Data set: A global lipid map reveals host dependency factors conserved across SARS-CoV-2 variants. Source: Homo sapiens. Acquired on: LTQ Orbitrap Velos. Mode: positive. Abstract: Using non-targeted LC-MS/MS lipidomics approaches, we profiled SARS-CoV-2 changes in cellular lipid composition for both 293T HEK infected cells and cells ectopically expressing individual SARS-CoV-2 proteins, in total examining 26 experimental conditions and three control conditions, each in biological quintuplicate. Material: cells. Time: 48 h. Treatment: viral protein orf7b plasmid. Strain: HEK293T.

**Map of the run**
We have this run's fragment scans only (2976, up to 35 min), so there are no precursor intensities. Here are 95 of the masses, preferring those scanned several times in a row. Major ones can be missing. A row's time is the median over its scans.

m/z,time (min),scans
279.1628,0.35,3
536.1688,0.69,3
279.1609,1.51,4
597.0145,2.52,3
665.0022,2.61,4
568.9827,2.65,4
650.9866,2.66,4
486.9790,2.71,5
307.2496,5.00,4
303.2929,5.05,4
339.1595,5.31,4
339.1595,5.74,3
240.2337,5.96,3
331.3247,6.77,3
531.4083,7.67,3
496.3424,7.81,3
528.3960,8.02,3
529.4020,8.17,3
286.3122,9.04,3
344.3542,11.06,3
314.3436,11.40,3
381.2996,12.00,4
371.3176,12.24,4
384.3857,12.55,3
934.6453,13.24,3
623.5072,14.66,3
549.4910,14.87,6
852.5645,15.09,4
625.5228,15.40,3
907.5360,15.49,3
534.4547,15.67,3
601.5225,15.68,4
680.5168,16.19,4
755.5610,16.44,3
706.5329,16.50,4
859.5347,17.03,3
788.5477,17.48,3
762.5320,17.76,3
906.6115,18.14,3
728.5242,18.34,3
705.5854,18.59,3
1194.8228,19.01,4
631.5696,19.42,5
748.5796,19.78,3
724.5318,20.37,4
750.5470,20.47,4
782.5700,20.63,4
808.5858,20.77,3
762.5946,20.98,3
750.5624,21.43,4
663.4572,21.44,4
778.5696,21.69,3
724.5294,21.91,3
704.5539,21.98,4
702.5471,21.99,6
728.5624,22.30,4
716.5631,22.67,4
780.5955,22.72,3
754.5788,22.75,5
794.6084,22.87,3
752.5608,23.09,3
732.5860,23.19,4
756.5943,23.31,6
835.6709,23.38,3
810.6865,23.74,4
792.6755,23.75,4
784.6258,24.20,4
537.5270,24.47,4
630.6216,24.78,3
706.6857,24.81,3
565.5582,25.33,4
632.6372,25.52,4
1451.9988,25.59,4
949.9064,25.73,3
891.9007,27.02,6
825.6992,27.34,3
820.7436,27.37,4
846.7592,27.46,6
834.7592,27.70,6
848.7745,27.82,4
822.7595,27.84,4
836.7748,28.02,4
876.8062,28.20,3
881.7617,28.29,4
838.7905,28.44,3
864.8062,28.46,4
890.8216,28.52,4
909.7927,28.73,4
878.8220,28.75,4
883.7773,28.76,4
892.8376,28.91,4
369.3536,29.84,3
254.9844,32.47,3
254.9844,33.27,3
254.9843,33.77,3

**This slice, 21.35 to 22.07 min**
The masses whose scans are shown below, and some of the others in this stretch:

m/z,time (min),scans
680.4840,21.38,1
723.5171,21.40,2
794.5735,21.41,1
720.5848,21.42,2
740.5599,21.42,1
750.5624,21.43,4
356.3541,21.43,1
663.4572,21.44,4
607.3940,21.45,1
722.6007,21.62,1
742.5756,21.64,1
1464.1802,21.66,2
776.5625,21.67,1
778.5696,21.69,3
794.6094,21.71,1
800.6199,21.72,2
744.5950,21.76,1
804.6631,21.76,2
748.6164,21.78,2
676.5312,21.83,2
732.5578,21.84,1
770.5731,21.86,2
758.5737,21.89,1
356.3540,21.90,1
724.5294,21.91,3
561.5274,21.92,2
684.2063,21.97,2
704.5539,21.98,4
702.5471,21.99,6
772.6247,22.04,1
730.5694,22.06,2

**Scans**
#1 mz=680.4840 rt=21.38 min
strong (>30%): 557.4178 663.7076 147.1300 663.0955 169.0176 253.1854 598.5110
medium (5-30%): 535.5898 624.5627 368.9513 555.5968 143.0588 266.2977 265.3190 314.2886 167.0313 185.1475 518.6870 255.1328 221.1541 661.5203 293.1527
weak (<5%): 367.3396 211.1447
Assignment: The ion is C42H67NO4P+. This ion alone may not settle the call. Much of the strong signal is not assigned to this ion.

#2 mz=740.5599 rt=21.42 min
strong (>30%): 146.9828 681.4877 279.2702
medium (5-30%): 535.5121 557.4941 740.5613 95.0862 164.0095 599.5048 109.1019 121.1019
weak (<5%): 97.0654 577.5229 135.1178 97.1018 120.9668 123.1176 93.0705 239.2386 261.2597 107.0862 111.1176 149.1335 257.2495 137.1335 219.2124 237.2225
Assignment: Losses from the precursor: C3H9N to 681.4877. Likely formula C40H80NO7P ([M+Na]+, ion C40H80NNaO7P+). Likely class: Glycerophospholipids.

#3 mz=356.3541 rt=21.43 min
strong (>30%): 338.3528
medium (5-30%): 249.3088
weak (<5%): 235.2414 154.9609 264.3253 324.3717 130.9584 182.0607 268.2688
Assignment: Best ion formula, uncertain: C22H46NO2+. Much of the strong signal is not assigned to this ion.

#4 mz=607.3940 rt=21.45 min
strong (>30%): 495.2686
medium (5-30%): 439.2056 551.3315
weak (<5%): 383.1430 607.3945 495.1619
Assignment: Losses from the precursor: C4H8 to 551.3315. Likely formula C38H55O4P ([M+H]+, ion C38H56O4P+). Likely class: Organic phosphoric acids and derivatives.
Chance of each structure for C38H55O4P [M+H]+:
- CC(C)(C)c1ccc(OP(=O)(Oc2ccc(C(C)(C)C)cc2C(C)(C)C)Oc2ccc(C(C)(C)C)cc2C(C)(C)C)cc1 (in silico): 16%
- (2-tert-butylphenyl) bis(2,4-ditert-butylphenyl) phosphate, CC(C)(C)c1ccc(OP(=O)(Oc2ccccc2C(C)(C)C)Oc2ccc(C(C)(C)C)cc2C(C)(C)C)c(C(C)(C)C)c1: 4%
- other: 80%

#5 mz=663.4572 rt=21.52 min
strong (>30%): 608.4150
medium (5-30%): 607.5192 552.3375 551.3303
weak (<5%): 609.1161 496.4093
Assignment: The ion is C42H64O4P+. A better scan would help confirm this.

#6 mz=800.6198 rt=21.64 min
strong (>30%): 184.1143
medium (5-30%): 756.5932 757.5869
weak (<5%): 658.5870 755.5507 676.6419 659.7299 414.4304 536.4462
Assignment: Best ion formula, uncertain: C45H87NO8P+. Much of the strong signal is not assigned to this ion.

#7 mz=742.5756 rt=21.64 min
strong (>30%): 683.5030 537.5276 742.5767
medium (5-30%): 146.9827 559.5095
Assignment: Losses from the precursor: C3H9N to 683.5030. Likely formula C40H82NO7P ([M+Na]+, ion C40H82NNaO7P+). Likely class: Glycerophospholipids.

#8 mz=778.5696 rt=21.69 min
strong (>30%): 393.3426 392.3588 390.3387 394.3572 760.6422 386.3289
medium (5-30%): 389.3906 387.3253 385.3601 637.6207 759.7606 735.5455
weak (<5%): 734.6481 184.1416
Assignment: Best ion formula, uncertain: C45H79NO7P+. What was isolated is the M+2 isotope of that ion.

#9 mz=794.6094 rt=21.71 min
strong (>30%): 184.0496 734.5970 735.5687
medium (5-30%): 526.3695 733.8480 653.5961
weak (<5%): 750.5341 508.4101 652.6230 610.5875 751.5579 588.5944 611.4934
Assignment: Best ion formula, uncertain: C46H85NO7P+. A better scan would help confirm this.

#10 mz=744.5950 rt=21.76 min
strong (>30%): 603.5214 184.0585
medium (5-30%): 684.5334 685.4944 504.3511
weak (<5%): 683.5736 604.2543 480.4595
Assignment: Best ion formula, uncertain: C42H83NO7P+. A better scan would help confirm this.

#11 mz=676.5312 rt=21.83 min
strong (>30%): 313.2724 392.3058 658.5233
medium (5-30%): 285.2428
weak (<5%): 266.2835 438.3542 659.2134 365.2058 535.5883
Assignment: The ion is C37H75NO7P+.

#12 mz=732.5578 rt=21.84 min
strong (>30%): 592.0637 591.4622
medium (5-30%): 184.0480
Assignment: The ion is C40H79NO8P+. A better scan would help confirm this.

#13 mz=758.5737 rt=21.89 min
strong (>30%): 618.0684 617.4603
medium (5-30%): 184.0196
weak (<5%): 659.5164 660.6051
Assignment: Best ion formula, uncertain: C42H81NO8P+. A better scan would help confirm this. Much of the strong signal is not assigned to this ion.

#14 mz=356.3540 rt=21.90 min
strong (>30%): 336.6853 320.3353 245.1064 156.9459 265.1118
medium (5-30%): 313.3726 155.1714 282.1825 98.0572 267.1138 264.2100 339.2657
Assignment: Best ion formula, uncertain: C22H46NO2+. Much of the strong signal is not assigned to this ion.

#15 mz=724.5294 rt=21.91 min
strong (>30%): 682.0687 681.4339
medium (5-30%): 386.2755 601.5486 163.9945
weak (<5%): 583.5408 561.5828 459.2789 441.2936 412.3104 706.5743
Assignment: The ion is C39H76NNaO7P+. A better scan would help confirm this. Much of the strong signal is not assigned to this ion.

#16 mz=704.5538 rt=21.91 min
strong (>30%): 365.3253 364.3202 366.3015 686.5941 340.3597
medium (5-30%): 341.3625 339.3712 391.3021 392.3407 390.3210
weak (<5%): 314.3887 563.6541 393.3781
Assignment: Best ion formula, uncertain: C39H77NO7P+. What was isolated is the M+2 isotope of that ion.

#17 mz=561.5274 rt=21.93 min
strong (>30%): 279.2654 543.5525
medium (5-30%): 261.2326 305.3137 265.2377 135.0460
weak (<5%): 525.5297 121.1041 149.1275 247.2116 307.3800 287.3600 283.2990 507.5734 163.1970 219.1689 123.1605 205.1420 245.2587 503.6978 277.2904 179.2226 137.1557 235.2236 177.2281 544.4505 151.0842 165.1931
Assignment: Best ion formula, uncertain: C37H69O3+. A better scan would help confirm this. Much of the strong signal is not assigned to this ion.

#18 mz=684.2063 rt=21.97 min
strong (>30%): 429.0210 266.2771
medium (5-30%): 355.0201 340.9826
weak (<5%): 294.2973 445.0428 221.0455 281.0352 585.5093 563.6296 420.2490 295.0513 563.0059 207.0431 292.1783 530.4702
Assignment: Likely siloxane background ion. A better scan would help confirm this.

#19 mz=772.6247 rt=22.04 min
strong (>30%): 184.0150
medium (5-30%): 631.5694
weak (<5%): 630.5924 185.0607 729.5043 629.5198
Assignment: Best ion formula, uncertain: C44H87NO7P+. Likely class: Glycerophospholipids. A better scan would help confirm this.

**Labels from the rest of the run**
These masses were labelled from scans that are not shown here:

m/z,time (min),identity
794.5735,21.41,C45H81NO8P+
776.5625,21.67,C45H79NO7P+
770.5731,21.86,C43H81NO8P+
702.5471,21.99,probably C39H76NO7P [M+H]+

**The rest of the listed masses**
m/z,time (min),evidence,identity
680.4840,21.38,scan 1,probably C42H67NO4P+ (the spectrum may be mixed)
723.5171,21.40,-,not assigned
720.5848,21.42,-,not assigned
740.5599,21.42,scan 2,probably C40H80NO7P [M+Na]+
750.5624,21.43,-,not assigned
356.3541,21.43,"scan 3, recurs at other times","tentatively C22H46NO2+ (the spectrum may be mixed) (perhaps background, or a peak's tail)"
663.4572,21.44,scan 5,probably C42H64O4P+
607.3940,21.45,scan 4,probably C38H55O4P [M+H]+
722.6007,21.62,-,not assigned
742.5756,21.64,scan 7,probably C40H82NO7P [M+Na]+
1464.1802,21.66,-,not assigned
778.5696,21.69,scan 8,perhaps an isotope peak of C45H79NO7P+
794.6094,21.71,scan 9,tentatively C46H85NO7P+
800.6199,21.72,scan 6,tentatively C45H87NO8P+ (the spectrum may be mixed)
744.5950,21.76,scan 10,tentatively C42H83NO7P+
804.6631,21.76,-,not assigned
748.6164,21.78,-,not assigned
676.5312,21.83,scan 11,probably C37H75NO7P+
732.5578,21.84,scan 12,probably C40H79NO8P+
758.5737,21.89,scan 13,tentatively C42H81NO8P+ (the spectrum may be mixed)
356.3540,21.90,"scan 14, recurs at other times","tentatively C22H46NO2+ (the spectrum may be mixed) (perhaps background, or a peak's tail)"
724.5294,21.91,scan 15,probably C39H76NNaO7P+ (the spectrum may be mixed)
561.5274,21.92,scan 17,tentatively C37H69O3+ (the spectrum may be mixed)
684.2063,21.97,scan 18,probably a siloxane background ion
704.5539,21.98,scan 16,perhaps an isotope peak of C39H77NO7P+
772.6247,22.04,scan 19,tentatively C44H87NO7P+
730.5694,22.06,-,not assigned